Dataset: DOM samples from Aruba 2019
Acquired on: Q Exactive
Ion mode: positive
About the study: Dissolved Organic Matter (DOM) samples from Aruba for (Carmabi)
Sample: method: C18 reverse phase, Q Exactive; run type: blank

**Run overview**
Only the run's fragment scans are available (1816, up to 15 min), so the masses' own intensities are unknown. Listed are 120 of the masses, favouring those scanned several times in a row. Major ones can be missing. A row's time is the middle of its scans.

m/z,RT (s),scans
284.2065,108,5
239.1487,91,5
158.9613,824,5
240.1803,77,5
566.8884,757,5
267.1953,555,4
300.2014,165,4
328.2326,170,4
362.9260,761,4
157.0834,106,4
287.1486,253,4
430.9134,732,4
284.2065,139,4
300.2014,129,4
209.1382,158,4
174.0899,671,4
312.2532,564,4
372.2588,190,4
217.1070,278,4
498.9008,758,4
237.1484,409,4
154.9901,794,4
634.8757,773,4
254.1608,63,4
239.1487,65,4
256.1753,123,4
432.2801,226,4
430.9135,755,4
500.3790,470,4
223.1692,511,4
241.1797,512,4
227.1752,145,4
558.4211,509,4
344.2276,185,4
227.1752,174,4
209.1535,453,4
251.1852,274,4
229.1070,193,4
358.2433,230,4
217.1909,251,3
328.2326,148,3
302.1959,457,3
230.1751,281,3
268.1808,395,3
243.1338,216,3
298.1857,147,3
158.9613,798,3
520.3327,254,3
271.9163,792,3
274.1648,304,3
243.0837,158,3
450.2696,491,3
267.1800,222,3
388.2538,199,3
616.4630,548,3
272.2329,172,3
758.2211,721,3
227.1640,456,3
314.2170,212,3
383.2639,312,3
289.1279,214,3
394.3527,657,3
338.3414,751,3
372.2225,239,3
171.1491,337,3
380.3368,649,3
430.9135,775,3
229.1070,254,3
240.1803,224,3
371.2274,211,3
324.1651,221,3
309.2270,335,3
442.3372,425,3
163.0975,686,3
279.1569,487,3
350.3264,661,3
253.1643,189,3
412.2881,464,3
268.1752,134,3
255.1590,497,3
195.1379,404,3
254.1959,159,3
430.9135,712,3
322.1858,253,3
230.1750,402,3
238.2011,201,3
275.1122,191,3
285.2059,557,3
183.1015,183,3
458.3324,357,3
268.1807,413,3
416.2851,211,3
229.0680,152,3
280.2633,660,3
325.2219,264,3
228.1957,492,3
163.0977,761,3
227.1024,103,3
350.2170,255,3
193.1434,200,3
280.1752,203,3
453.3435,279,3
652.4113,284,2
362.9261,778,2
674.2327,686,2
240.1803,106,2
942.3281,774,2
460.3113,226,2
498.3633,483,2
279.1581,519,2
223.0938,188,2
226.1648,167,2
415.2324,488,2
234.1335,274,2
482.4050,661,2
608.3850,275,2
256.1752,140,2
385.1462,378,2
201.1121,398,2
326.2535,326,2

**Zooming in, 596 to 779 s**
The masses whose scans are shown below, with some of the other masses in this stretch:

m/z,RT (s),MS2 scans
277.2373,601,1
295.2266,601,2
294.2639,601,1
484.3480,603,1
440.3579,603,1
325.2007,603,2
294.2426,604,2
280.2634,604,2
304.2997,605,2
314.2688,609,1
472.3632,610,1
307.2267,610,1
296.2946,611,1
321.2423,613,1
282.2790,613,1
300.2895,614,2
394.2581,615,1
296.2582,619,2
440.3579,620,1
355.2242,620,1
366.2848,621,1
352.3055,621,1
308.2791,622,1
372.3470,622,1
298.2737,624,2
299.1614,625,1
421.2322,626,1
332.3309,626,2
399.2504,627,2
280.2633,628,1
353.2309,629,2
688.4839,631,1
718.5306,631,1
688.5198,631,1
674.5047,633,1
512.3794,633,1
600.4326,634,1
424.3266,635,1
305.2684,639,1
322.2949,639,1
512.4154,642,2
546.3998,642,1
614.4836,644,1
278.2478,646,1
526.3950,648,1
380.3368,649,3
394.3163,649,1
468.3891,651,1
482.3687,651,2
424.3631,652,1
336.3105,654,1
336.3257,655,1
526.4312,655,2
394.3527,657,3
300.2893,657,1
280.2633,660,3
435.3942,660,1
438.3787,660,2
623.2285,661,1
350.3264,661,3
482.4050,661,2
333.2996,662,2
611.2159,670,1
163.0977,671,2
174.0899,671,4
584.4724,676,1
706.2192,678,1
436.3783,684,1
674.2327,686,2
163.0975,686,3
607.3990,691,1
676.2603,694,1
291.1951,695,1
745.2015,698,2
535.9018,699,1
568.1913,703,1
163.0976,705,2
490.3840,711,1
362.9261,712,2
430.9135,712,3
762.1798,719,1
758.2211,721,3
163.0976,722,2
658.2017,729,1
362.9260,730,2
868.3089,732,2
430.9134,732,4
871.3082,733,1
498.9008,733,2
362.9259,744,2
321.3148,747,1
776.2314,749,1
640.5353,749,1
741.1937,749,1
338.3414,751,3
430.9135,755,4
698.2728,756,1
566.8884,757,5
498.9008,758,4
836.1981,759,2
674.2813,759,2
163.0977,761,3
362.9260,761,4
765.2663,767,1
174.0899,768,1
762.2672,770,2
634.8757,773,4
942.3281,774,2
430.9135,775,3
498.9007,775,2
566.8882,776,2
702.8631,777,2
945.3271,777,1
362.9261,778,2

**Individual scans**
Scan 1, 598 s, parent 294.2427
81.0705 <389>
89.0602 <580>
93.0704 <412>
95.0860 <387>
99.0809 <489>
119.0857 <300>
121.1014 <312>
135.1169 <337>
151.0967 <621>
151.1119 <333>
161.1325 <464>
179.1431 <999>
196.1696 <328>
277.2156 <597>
Ion formula C18H32NO2+; adduct and structure open. Estimated probability 0.91.
Annotated peaks: 196.1696: C12H22NO+; 179.1431: C12H19O+; 161.1325: C12H17+; 151.1119: C10H15O+; 135.1169: C10H15+; 121.1014: C9H13+; 119.0857: C9H11+; 99.0809: C6H11O+; 95.0860: C7H11+; 93.0704: C7H9+; 81.0705: C6H9+

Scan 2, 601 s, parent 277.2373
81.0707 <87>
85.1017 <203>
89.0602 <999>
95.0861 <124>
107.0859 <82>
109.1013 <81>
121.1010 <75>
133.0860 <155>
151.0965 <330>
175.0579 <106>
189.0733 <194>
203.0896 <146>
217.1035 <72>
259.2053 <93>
Ion C15H33O4+, likely [M+H]+ of C15H32O4; structure open. Estimated probability 0.97.
Annotated peaks: 151.0965: C6H15O4+; 121.1010: C9H13+; 109.1013: C8H13+; 107.0859: C8H11+; 95.0861: C7H11+; 85.1017: C6H13+; 81.0707: C6H9+
Ranked candidates for C15H32O4 [M+H]+: 2-[2-(2-nonoxyethoxy)ethoxy]ethanol, CCCCCCCCCOCCOCCOCCO (0.16); something else (0.84)

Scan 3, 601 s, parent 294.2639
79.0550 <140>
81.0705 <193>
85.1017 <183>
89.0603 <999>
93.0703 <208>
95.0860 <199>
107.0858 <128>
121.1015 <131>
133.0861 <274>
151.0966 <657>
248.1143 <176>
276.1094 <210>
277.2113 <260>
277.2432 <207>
Comes out with scan 2, and the two masses fit one molecule, C15H32O4, as [M+H]+ there and [M+NH4]+ here. Tentatively 2-[2-(2-nonoxyethoxy)ethoxy]ethanol, CCCCCCCCCOCCOCCOCCO or a related isomer (C15H32O4, [M+NH4]+). Estimated probability 0.50.
Annotated peaks: 151.0966: C6H15O4+; 121.1015: C9H13+; 107.0858: C8H11+; 95.0860: C7H11+; 93.0703: C7H9+; 85.1017: C6H13+; 81.0705: C6H9+; 79.0550: C6H7+
Ranked candidates for C15H32O4 [M+NH4]+: 2-[2-(2-nonoxyethoxy)ethoxy]ethanol, CCCCCCCCCOCCOCCOCCO (0.22); 2-[2-(2-nonan-2-yloxyethoxy)ethoxy]ethanol, CCCCCCCC(C)OCCOCCOCCO (0.03); something else (0.75)

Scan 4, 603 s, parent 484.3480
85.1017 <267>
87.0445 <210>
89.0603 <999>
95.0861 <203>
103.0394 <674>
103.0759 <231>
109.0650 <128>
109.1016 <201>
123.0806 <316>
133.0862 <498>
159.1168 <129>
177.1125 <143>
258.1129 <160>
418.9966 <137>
Ion C23H50NO9+, likely [M+NH4]+ of C23H46O9; structure open. This scan alone may not settle the call. Estimated probability 0.91.
Annotated peaks: 177.1125: C8H17O4+; 159.1168: C12H15+; 133.0862: C6H13O3+; 123.0806: C8H11O+; 109.1016: C8H13+; 109.0650: C7H9O+; 103.0759: C5H11O2+; 103.0394: C4H7O3+; 95.0861: C7H11+; 89.0603: C4H9O2+; 87.0445: C4H7O2+; 85.1017: C6H13+
Ranked candidates for C23H46O9 [M+NH4]+: CCCCCCCCCOCCOCCOCCOCCOCCOCCOCC(=O)O (in silico) (0.16); something else (0.84)

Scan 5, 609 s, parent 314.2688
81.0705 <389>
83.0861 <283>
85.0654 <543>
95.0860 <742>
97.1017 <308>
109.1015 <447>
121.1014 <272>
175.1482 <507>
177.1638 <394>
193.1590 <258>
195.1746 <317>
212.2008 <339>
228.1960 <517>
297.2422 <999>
Ion formula C18H36NO3+; adduct and structure open. Estimated probability 0.97.
Annotated peaks: 297.2422: C18H33O3+; 228.1960: C13H26NO2+; 212.2008: C13H26NO+; 195.1746: C13H23O+; 121.1014: C9H13+; 109.1015: C8H13+; 97.1017: C7H13+; 95.0860: C7H11+; 85.0654: C5H9O+; 83.0861: C6H11+; 81.0705: C6H9+

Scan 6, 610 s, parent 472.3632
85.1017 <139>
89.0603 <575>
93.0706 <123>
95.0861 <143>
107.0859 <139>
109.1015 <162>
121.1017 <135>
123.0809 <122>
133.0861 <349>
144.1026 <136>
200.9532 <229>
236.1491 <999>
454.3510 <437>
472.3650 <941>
Fragments are those of a lyso-DGTS or lyso-DGTA betaine lipid. Mass fits LDGTS 16:1, C26H49NO6, as [M+H]+.
Annotated peaks: 472.3650: precursor; 236.1491: C10H22NO5+; 144.1026: C7H14NO2+; 123.0809: C8H11O+; 121.1017: C9H13+; 109.1015: C8H13+; 107.0859: C8H11+; 95.0861: C7H11+; 93.0706: C7H9+; 85.1017: C6H13+

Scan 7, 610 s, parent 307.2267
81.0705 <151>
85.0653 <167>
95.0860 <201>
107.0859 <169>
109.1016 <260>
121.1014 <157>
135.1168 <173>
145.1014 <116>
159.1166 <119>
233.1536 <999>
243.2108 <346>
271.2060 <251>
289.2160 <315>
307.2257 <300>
Ion C19H31O3+, likely [M+H]+ of C19H30O3; structure open. Estimated probability 0.85.
Annotated peaks: 307.2257: precursor; 289.2160: C19H29O2+; 271.2060: C19H27O+; 243.2108: C18H27+; 233.1536: C15H21O2+; 159.1166: C12H15+; 145.1014: C11H13+; 135.1168: C10H15+; 121.1014: C9H13+; 109.1016: C8H13+; 107.0859: C8H11+; 95.0860: C7H11+; 85.0653: C5H9O+; 81.0705: C6H9+
Ranked candidates for C19H30O3 [M+H]+: Oxandrolone, CC12COC(=O)CC1CCC1C2CCC2(C)C1CCC2(C)O (0.27); CC1CCC2C3CCC4CC(=O)OC(O)C4(C)C3CCC12C (0.08); CC1(O)CCCC2(C)C1CCC13CC(CCC12)C(C(=O)O)C3 (0.06); something else (0.59)

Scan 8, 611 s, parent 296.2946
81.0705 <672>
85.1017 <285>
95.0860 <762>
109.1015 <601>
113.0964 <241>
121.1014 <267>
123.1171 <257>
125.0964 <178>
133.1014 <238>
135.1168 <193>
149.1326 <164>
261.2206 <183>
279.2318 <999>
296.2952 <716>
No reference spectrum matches. Formula: undetermined. By mass alone: 125.0964 C8H13O+, 123.1171 C9H15+, 113.0964 C7H13O+, 109.1015 C8H13+, 95.0860 C7H11+, 85.1017 C6H13+, 81.0705 C6H9+.

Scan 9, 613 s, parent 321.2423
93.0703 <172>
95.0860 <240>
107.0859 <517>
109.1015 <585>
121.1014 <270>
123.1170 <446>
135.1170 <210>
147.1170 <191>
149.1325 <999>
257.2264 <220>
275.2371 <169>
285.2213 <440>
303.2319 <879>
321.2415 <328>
Ion formula C20H33O3+; adduct and structure open. Estimated probability 1.00.
Annotated peaks: 321.2415: precursor; 303.2319: C20H31O2+; 285.2213: C20H29O+; 275.2371: C19H31O+; 257.2264: C19H29+; 149.1325: C11H17+; 147.1170: C11H15+; 135.1170: C10H15+; 123.1170: C9H15+; 121.1014: C9H13+; 109.1015: C8H13+; 107.0859: C8H11+; 95.0860: C7H11+; 93.0703: C7H9+

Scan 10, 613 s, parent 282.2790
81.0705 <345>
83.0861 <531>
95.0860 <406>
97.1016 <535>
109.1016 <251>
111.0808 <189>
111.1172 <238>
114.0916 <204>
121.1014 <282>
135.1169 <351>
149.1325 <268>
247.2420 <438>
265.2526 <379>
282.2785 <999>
Ion formula C18H36NO+; adduct and structure open. Estimated probability 1.00. Likely class: Fatty Acyls.
Annotated peaks: 282.2785: precursor; 265.2526: C18H33O+; 247.2420: C18H31+; 149.1325: C11H17+; 135.1169: C10H15+; 121.1014: C9H13+; 114.0916: C6H12NO+; 111.1172: C8H15+; 111.0808: C7H11O+; 109.1016: C8H13+; 97.1016: C7H13+; 95.0860: C7H11+; 83.0861: C6H11+; 81.0705: C6H9+

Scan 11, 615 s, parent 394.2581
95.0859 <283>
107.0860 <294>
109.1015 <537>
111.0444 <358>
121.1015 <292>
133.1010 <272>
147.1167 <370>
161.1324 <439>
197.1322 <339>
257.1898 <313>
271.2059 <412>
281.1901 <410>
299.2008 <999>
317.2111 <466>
Ion C22H36NO5+, likely [M+NH4]+ of C22H32O5; structure open. Estimated probability 0.99.
Annotated peaks: 317.2111: C20H29O3+; 299.2008: C20H27O2+; 281.1901: C20H25O+; 271.2059: C19H27O+; 257.1898: C18H25O+; 197.1322: C15H17+; 161.1324: C12H17+; 147.1167: C11H15+; 133.1010: C10H13+; 121.1015: C9H13+; 111.0444: C6H7O2+; 109.1015: C8H13+; 107.0860: C8H11+; 95.0859: C7H11+

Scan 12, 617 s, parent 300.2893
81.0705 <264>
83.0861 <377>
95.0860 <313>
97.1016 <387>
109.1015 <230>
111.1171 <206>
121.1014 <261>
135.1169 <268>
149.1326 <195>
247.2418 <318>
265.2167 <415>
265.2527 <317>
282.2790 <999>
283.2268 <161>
Ion formula C18H38NO2+; adduct and structure open. Estimated probability 1.00.
Annotated peaks: 282.2790: C18H36NO+; 265.2527: C18H33O+; 247.2418: C18H31+; 149.1326: C11H17+; 135.1169: C10H15+; 121.1014: C9H13+; 111.1171: C8H15+; 109.1015: C8H13+; 97.1016: C7H13+; 95.0860: C7H11+; 83.0861: C6H11+; 81.0705: C6H9+

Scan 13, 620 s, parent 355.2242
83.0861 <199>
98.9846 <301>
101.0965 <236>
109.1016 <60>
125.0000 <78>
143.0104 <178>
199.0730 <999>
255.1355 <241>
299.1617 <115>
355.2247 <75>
Ion C16H36O6P+, likely [M+H]+ of C16H35O6P; structure open. Estimated probability 0.98.
Annotated peaks: 355.2247: precursor; 299.1617: C12H28O6P+; 255.1355: C10H24O5P+; 199.0730: C6H16O5P+; 143.0104: C2H8O5P+; 125.0000: C2H6O4P+; 109.1016: C8H13+; 101.0965: C6H13O+; 98.9846: H4O4P+; 83.0861: C6H11+
Ranked candidates for C16H35O6P [M+H]+: CCCCOCCOP(=O)(OCCCC)OCCOCCCC (in silico) (0.22); something else (0.78)

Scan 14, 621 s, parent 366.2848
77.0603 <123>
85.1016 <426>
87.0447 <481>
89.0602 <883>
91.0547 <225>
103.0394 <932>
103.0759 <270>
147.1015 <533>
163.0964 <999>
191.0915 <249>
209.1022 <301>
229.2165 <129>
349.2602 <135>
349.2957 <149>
Ion formula C18H40NO6+; adduct and structure open. Estimated probability 0.97.
Annotated peaks: 349.2602: C18H37O6+; 229.2165: C14H29O2+; 209.1022: C8H17O6+; 191.0915: C8H15O5+; 163.0964: C7H15O4+; 147.1015: C7H15O3+; 103.0759: C5H11O2+; 103.0394: C4H7O3+; 91.0547: C7H7+; 89.0602: C4H9O2+; 87.0447: C4H7O2+; 85.1016: C6H13+; 77.0603: C3H9O2+

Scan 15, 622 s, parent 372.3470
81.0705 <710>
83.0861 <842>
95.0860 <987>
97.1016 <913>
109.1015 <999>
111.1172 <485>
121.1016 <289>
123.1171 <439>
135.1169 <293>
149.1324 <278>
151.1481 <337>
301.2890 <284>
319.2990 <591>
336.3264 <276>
Ion formula C22H46NO3+; adduct and structure open. Estimated probability 1.00.
Annotated peaks: 336.3264: C22H42NO+; 301.2890: C22H37+; 151.1481: C11H19+; 149.1324: C11H17+; 135.1169: C10H15+; 123.1171: C9H15+; 121.1016: C9H13+; 111.1172: C8H15+; 109.1015: C8H13+; 97.1016: C7H13+; 95.0860: C7H11+; 83.0861: C6H11+; 81.0705: C6H9+

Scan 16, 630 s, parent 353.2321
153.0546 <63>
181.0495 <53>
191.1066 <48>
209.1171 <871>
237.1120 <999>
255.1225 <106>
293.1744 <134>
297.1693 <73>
Tentative composition C20H33O5+. Estimated probability 0.83.
Annotated peaks: 297.1693: C16H25O5+; 293.1744: C17H25O4+; 255.1225: C13H19O5+; 237.1120: C13H17O4+; 209.1171: C12H17O3+; 191.1066: C12H15O2+; 181.0495: C9H9O4+; 153.0546: C8H9O3+

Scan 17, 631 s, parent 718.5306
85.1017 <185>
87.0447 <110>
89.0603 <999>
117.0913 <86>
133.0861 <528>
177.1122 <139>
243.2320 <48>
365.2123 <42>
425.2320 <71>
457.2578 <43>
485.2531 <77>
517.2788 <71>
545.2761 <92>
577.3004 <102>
Ion C35H76NO13+, likely [M+NH4]+ of C35H72O13; structure open. Estimated probability 0.94.
Annotated peaks: 365.2123: C24H29O3+; 243.2320: C15H31O2+; 177.1122: C8H17O4+; 133.0861: C6H13O3+; 117.0913: C6H13O2+; 89.0603: C4H9O2+; 87.0447: C4H7O2+; 85.1017: C6H13+
Ranked candidates for C35H72O13 [M+NH4]+: CCCCCCCCCCCOCCOCCOCCOCCOCCOCCOCCOCCOCCOCCOCCOCCO (0.48); something else (0.52)

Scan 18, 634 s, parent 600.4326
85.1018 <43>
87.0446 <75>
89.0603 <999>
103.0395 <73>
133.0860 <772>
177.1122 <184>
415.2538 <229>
Ion C29H62NO11+, likely [M+NH4]+ of C29H58O11; structure open. Estimated probability 0.97.
Annotated peaks: 415.2538: C18H39O10+; 177.1122: C8H17O4+; 133.0860: C6H13O3+; 103.0395: C4H7O3+; 89.0603: C4H9O2+; 87.0446: C4H7O2+; 85.1018: C6H13+
Ranked candidates for C29H58O11 [M+NH4]+: CCCCCCCCCCCOCCOCCOCCOCCOCCOCCOCCOCCOCC(=O)O (in silico) (0.15); CCCCCCCCCCC(=O)OCCOCCOCCOCCOCCOCCOCCOCCOCCO (in silico) (0.04); something else (0.81)

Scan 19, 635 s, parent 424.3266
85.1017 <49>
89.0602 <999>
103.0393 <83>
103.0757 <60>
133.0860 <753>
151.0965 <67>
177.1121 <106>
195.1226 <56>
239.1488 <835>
Ion C21H46NO7+, likely [M+NH4]+ of C21H42O7; structure open. Estimated probability 0.98. Likely class: Carboxylic acids and derivatives.
Annotated peaks: 239.1488: C10H23O6+; 195.1226: C8H19O5+; 177.1121: C8H17O4+; 151.0965: C6H15O4+; 133.0860: C6H13O3+; 103.0757: C5H11O2+; 103.0393: C4H7O3+; 89.0602: C4H9O2+; 85.1017: C6H13+

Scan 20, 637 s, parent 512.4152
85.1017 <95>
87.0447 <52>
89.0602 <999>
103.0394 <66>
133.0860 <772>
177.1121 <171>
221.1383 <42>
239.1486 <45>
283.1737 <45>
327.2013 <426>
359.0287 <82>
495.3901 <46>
Level 3: related to the [M+NH4]+ ion of Polidocanol, CCCCCCCCCCCCOCCOCCOCCOCCOCCOCCOCCOCCOCCO, with -C4H8O2 (-88.0524 Da). That gives C26H54O8 ([M+NH4]+). The link is tentative.
Annotated peaks: 495.3901: C26H55O8+; 327.2013: C14H31O8+; 239.1486: C10H23O6+; 221.1383: C10H21O5+; 177.1121: C8H17O4+; 133.0860: C6H13O3+; 89.0602: C4H9O2+; 87.0447: C4H7O2+; 85.1017: C6H13+

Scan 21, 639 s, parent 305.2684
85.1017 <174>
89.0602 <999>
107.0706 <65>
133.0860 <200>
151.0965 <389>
Ion formula C17H37O4+; adduct and structure open. Estimated probability 1.00. Likely class: Organooxygen compounds.
Annotated peaks: 151.0965: C6H15O4+; 107.0706: C4H11O3+; 85.1017: C6H13+

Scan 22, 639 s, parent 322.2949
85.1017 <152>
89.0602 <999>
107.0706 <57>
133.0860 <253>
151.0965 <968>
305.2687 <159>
Tentatively 2-[2-(2-undecoxyethoxy)ethoxy]ethanol, CCCCCCCCCCCOCCOCCOCCO or a related isomer (C17H36O4, [M+NH4]+). Estimated probability 0.69.
Annotated peaks: 305.2687: C17H37O4+; 151.0965: C6H15O4+; 107.0706: C4H11O3+; 85.1017: C6H13+

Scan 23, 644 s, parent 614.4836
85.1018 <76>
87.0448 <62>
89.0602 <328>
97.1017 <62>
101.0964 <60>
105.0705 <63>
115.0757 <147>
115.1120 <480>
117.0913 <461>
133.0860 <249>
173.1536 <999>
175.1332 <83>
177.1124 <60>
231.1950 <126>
Ion C31H68NO10+, likely [M+NH4]+ of C31H64O10; structure open. Estimated probability 0.96. Likely class: Organooxygen compounds.
Annotated peaks: 231.1950: C13H27O3+; 177.1124: C8H17O4+; 175.1332: C9H19O3+; 173.1536: C10H21O2+; 133.0860: C6H13O3+; 117.0913: C6H13O2+; 115.1120: C7H15O+; 115.0757: C6H11O2+; 105.0705: C8H9+; 101.0964: C6H13O+; 97.1017: C7H13+; 89.0602: C4H9O2+; 87.0448: C4H7O2+; 85.1018: C6H13+
Ranked candidates for C31H64O10 [M+NH4]+: CCCCOCC(C)OCC(C)OCC(C)OCC(C)OCC(C)OCC(C)OCC(C)OCC(C)OCC(C)O (0.43); CCCCOC(C)COC(C)COC(C)COC(C)COC(C)COC(C)COC(C)COC(C)COC(C)CO (0.14); something else (0.43)

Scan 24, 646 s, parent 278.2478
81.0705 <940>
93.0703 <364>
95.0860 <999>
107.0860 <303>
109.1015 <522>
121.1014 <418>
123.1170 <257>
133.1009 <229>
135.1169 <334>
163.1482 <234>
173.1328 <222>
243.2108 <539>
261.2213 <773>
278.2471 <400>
Ion formula C18H32NO+; adduct and structure open. Estimated probability 0.96.
Annotated peaks: 278.2471: precursor; 261.2213: C18H29O+; 243.2108: C18H27+; 163.1482: C12H19+; 135.1169: C10H15+; 133.1009: C10H13+; 123.1170: C9H15+; 121.1014: C9H13+; 109.1015: C8H13+; 107.0860: C8H11+; 95.0860: C7H11+; 93.0703: C7H9+; 81.0705: C6H9+

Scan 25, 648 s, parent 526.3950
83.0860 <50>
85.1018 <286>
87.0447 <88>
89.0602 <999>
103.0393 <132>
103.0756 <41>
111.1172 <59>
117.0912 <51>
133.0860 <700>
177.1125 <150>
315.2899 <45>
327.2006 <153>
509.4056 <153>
Ion C26H56NO9+, likely [M+NH4]+ of C26H52O9; structure open. Estimated probability 0.96.
Annotated peaks: 315.2899: C19H39O3+; 177.1125: C8H17O4+; 133.0860: C6H13O3+; 117.0912: C6H13O2+; 111.1172: C8H15+; 103.0756: C5H11O2+; 103.0393: C4H7O3+; 89.0602: C4H9O2+; 87.0447: C4H7O2+; 85.1018: C6H13+; 83.0860: C6H11+
Ranked candidates for C26H52O9 [M+NH4]+: CCCCCCCCCCCCOCCOCCOCCOCCOCCOCCOCC(=O)O (0.18); something else (0.82)

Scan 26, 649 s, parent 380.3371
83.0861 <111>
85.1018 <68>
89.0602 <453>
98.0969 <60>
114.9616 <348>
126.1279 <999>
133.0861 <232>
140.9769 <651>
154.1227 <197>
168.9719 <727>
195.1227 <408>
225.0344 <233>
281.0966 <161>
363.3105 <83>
Ion formula C20H46NO5+; adduct and structure open. Estimated probability 0.98.
Annotated peaks: 363.3105: C20H43O5+; 195.1227: C8H19O5+; 154.1227: C9H16NO+; 85.1018: C6H13+; 83.0861: C6H11+

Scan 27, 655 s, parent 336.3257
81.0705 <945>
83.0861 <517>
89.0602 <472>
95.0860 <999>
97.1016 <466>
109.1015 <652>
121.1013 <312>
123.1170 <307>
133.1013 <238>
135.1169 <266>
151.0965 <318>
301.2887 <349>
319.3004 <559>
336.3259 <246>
Ion C22H42NO+, likely [M+H]+ of C22H41NO; structure open. Estimated probability 0.95.
Annotated peaks: 336.3259: precursor; 319.3004: C22H39O+; 301.2887: C22H37+; 135.1169: C10H15+; 133.1013: C10H13+; 123.1170: C9H15+; 121.1013: C9H13+; 109.1015: C8H13+; 97.1016: C7H13+; 95.0860: C7H11+; 83.0861: C6H11+; 81.0705: C6H9+

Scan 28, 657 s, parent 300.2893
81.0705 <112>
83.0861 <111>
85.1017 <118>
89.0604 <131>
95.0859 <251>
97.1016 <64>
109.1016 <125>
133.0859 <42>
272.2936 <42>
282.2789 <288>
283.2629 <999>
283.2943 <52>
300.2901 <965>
Likely Palmitoylethanolamide, CCCCCCCCCCCCCCCC(=O)NCCO or a close isomer (C18H37NO2, [M+H]+). Estimated probability 0.75.
Annotated peaks: 300.2901: precursor; 283.2629: C18H35O2+; 282.2789: C18H36NO+; 109.1016: C8H13+; 97.1016: C7H13+; 95.0859: C7H11+; 85.1017: C6H13+; 83.0861: C6H11+; 81.0705: C6H9+

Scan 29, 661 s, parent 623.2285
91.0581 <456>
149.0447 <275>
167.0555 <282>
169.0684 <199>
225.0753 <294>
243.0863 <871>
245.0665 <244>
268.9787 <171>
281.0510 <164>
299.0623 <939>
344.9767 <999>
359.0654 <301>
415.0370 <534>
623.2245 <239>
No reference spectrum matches. Formula: undetermined. By mass alone: 149.0447 C5H9O5+.

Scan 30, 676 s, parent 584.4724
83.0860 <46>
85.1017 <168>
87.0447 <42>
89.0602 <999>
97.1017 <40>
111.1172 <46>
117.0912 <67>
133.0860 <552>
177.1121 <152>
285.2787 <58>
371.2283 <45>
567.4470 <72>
Tentatively CCCCCCCCCCCCCCOCCOCCOCCOCCOCCOCCOCCOCCO or a related isomer (C30H62O9, [M+NH4]+). Estimated probability 0.65. Likely class: Organooxygen compounds.
Annotated peaks: 567.4470: C30H63O9+; 371.2283: C16H35O9+; 285.2787: C18H37O2+; 177.1121: C8H17O4+; 133.0860: C6H13O3+; 117.0912: C6H13O2+; 111.1172: C8H15+; 97.1017: C7H13+; 89.0602: C4H9O2+; 87.0447: C4H7O2+; 85.1017: C6H13+; 83.0860: C6H11+

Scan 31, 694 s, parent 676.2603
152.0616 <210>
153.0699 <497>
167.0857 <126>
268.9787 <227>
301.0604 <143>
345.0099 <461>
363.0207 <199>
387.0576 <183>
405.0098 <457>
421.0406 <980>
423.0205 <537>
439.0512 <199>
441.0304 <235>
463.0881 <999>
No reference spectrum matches. Candidate ion formulas, none certain: C33H42NO14+, score 0.50. If C33H42NO14+: fragment formulas: 463.0881 C21H19O12+, 441.0304 C17H13O14+, 439.0512 C18H15O13+, 423.0205 C17H11O13+, 421.0406 C18H13O12+, 405.0098 C17H9O12+, 387.0576 C15H15O12+, 363.0207 C12H11O13+, 345.0099 C12H9O12+, 167.0857 C13H11+, 153.0699 C12H9+.

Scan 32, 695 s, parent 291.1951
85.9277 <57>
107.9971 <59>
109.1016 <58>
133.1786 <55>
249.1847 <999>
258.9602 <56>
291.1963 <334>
Tentative composition C18H27O3+. Estimated probability 0.89.
Annotated peaks: 291.1963: precursor; 249.1847: C16H25O2+; 109.1016: C8H13+
Ranked candidates for C18H26O3 [M+H]+: COc1cc(C)c(OC(C)=O)c2c1C(C)CCC2C(C)C (0.14); 1-[2,3-dimethyl-4-[6-(oxiran-2-yl)hexoxy]phenyl]ethanone, CC(=O)c1ccc(OCCCCCCC2CO2)c(C)c1C (0.04); something else (0.82)

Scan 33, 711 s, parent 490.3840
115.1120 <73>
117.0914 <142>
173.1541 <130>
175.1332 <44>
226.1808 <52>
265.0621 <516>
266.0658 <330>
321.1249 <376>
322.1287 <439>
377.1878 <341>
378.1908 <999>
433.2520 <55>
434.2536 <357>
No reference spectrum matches. Formula: undetermined. By mass alone: 173.1541 C10H21O2+, 117.0914 C6H13O2+, 115.1120 C7H15O+.

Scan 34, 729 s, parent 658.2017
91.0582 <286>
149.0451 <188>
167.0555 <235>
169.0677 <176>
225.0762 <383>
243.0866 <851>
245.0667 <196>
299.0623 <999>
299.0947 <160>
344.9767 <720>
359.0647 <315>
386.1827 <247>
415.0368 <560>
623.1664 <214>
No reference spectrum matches. Formula: undetermined. Losses from the precursor: H2O + NH3 to 623.1664. By mass alone: 149.0451 C5H9O5+.

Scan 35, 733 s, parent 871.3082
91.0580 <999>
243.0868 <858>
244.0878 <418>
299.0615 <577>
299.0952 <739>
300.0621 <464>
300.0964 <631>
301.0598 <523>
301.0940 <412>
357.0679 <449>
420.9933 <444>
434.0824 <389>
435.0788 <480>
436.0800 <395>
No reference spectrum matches. Formula: undetermined.

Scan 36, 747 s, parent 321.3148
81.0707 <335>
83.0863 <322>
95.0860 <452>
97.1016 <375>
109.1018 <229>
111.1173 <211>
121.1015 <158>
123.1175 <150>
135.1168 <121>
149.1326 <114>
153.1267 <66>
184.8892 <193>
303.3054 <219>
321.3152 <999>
Ion C22H41O+, likely [M+H-H2O]+ of C22H42O2; structure open. Estimated probability 0.84.
Annotated peaks: 321.3152: precursor; 303.3054: C22H39+; 153.1267: C10H17O+; 149.1326: C11H17+; 135.1168: C10H15+; 123.1175: C9H15+; 121.1015: C9H13+; 111.1173: C8H15+; 109.1018: C8H13+; 97.1016: C7H13+; 95.0860: C7H11+; 83.0863: C6H11+; 81.0707: C6H9+

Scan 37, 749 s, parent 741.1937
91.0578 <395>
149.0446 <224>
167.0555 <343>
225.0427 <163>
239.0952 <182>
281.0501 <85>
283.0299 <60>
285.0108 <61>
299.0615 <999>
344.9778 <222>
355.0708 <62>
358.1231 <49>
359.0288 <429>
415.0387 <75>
Reads as siloxane background ion. Estimated probability 0.95.

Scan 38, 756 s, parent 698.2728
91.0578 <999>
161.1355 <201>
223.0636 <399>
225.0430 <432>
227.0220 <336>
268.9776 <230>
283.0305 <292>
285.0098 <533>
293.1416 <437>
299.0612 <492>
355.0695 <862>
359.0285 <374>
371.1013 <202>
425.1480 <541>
Reads as siloxane background ion. Estimated probability 0.95.

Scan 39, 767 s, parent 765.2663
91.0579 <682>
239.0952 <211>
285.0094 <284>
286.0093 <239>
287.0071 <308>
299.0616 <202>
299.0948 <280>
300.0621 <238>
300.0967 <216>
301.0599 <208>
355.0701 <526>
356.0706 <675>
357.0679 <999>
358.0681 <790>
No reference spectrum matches. Formula: undetermined.

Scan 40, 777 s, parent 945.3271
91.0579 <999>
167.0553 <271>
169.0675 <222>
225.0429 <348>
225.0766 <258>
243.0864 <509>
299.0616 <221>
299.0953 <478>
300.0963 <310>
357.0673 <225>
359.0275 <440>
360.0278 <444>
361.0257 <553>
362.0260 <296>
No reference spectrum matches. Formula: undetermined.

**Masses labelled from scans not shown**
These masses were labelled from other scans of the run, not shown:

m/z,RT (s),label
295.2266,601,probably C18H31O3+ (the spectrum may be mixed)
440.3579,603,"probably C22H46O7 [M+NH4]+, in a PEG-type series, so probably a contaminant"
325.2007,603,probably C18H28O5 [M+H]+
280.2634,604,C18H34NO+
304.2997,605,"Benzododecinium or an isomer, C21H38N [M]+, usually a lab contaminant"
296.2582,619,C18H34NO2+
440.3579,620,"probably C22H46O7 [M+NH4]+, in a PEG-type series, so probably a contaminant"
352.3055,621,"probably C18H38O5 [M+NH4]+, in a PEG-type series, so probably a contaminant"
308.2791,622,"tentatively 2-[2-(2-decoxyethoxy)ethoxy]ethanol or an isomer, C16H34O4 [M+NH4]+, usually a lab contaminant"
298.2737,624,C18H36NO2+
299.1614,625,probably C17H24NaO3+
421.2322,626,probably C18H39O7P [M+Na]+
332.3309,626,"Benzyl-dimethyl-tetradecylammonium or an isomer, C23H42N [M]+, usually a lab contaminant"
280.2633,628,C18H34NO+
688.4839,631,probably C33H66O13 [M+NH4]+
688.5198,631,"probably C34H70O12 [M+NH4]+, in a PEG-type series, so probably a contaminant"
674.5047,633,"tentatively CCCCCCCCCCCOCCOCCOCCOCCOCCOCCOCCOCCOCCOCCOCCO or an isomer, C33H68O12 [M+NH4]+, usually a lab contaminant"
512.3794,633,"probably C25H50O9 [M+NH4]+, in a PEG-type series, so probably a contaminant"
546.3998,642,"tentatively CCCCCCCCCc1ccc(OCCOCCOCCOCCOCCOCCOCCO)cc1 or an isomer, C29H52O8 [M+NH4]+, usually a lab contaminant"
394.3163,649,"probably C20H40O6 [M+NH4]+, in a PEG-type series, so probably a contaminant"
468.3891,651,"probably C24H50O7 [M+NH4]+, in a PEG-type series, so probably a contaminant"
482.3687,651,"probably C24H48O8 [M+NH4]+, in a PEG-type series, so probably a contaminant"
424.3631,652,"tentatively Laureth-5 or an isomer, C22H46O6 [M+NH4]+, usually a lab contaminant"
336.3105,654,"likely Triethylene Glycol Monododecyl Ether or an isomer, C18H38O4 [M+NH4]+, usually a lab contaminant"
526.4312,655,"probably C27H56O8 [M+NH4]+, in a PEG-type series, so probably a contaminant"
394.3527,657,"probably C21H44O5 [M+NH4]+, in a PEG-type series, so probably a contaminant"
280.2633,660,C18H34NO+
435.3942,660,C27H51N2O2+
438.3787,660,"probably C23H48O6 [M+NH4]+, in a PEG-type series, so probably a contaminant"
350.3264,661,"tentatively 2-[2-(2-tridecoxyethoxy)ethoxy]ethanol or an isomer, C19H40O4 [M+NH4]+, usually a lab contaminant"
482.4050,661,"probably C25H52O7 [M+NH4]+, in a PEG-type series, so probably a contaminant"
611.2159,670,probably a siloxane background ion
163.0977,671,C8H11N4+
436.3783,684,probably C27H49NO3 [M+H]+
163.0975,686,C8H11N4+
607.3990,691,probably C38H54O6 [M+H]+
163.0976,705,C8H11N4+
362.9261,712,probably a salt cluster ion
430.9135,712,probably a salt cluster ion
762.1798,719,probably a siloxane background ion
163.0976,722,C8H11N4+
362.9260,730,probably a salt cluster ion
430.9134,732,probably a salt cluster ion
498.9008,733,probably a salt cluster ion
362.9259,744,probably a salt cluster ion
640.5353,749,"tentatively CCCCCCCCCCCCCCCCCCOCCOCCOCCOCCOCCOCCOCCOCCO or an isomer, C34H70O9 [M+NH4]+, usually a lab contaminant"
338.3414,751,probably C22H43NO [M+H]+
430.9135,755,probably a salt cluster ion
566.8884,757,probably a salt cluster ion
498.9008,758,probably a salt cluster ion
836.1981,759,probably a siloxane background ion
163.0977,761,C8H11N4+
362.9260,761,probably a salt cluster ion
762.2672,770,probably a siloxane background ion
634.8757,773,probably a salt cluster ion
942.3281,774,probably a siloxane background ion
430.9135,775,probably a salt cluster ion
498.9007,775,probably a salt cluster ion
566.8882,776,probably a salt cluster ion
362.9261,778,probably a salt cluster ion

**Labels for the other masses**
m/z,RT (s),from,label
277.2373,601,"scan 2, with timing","probably [M+H]+ of the molecule that gives 294.2639 (tentatively 2-[2-(2-nonoxyethoxy)ethoxy]ethanol or an isomer), usually a lab contaminant"
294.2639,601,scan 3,"tentatively 2-[2-(2-nonoxyethoxy)ethoxy]ethanol or an isomer, C15H32O4 [M+NH4]+, usually a lab contaminant"
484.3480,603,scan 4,probably C23H46O9 [M+NH4]+
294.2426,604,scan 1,C18H32NO2+
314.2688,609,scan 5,C18H36NO3+
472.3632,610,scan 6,"LDGTS 16:1, C26H49NO6 [M+H]+"
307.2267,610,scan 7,probably C19H30O3 [M+H]+
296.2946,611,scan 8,unlabelled
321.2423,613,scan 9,C20H33O3+
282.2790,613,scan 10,C18H36NO+
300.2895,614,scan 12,C18H38NO2+
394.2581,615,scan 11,probably C22H32O5 [M+NH4]+
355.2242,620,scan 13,probably C16H35O6P [M+H]+
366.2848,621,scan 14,"C18H40NO6+, in a PEG-type series, so probably a contaminant"
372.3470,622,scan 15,C22H46NO3+
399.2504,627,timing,probably [M+H]+ of the molecule that gives 421.2322 (C18H39O7P)
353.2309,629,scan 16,tentatively C20H33O5+
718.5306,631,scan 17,"probably C35H72O13 [M+NH4]+, in a PEG-type series, so probably a contaminant"
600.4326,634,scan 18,"probably C29H58O11 [M+NH4]+, in a PEG-type series, so probably a contaminant"
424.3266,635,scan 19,"probably C21H42O7 [M+NH4]+, in a PEG-type series, so probably a contaminant"
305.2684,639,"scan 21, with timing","probably [M+H]+ of the molecule that gives 322.2949 (tentatively 2-[2-(2-undecoxyethoxy)ethoxy]ethanol or an isomer), usually a lab contaminant"
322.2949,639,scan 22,"tentatively 2-[2-(2-undecoxyethoxy)ethoxy]ethanol or an isomer, C17H36O4 [M+NH4]+, usually a lab contaminant"
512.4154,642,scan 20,"probably C26H54O8 [M+NH4]+, in a PEG-type series, so probably a contaminant"
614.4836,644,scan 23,"probably C31H64O10 [M+NH4]+, in a PEG-type series, so probably a contaminant"
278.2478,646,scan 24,C18H32NO+
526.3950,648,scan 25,"probably C26H52O9 [M+NH4]+, in a PEG-type series, so probably a contaminant"
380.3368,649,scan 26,"C20H46NO5+, in a PEG-type series, so probably a contaminant"
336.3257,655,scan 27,probably C22H41NO [M+H]+
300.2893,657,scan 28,"likely Palmitoylethanolamide or an isomer, C18H37NO2 [M+H]+"
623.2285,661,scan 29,unlabelled
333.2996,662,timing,"probably [M+H]+ of the molecule that gives 350.3264 (tentatively 2-[2-(2-tridecoxyethoxy)ethoxy]ethanol or an isomer), usually a lab contaminant"
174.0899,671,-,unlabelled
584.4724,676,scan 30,"tentatively CCCCCCCCCCCCCCOCCOCCOCCOCCOCCOCCOCCOCCO or an isomer, C30H62O9 [M+NH4]+, usually a lab contaminant"
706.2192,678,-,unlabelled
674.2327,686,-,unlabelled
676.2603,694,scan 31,unlabelled
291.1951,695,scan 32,tentatively C18H27O3+
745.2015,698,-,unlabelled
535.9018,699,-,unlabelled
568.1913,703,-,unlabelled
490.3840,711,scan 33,unlabelled
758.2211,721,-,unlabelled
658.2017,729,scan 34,unlabelled
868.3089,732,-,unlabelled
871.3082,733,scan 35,unlabelled
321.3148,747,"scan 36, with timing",probably [M+H-NH3]+ of the molecule that gives 338.3414 (C22H43NO)
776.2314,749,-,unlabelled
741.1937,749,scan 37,probably a siloxane background ion
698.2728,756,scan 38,probably a siloxane background ion
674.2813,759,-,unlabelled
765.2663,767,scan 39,unlabelled
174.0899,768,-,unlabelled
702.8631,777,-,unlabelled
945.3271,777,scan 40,unlabelled

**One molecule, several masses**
- At 601 s, 2 masses probably come from one molecule, tentatively 2-[2-(2-nonoxyethoxy)ethoxy]ethanol or an isomer (C15H32O4), usually a lab contaminant: 294.2639 [M+NH4]+ and 277.2373 [M+H]+.
- At 626 s, 2 masses probably come from one molecule, C18H39O7P: 421.2322 [M+Na]+ and 399.2504 [M+H]+.
- At 639 s, 2 masses probably come from one molecule, tentatively 2-[2-(2-undecoxyethoxy)ethoxy]ethanol or an isomer (C17H36O4), usually a lab contaminant: 322.2949 [M+NH4]+ and 305.2684 [M+H]+.
- At 661 s, 2 masses probably come from one molecule, tentatively 2-[2-(2-tridecoxyethoxy)ethoxy]ethanol or an isomer (C19H40O4), usually a lab contaminant: 350.3264 [M+NH4]+ and 333.2996 [M+H]+.
- At 751 s, 2 masses probably come from one molecule, C22H43NO: 338.3414 [M+H]+ and 321.3148 [M+H-NH3]+.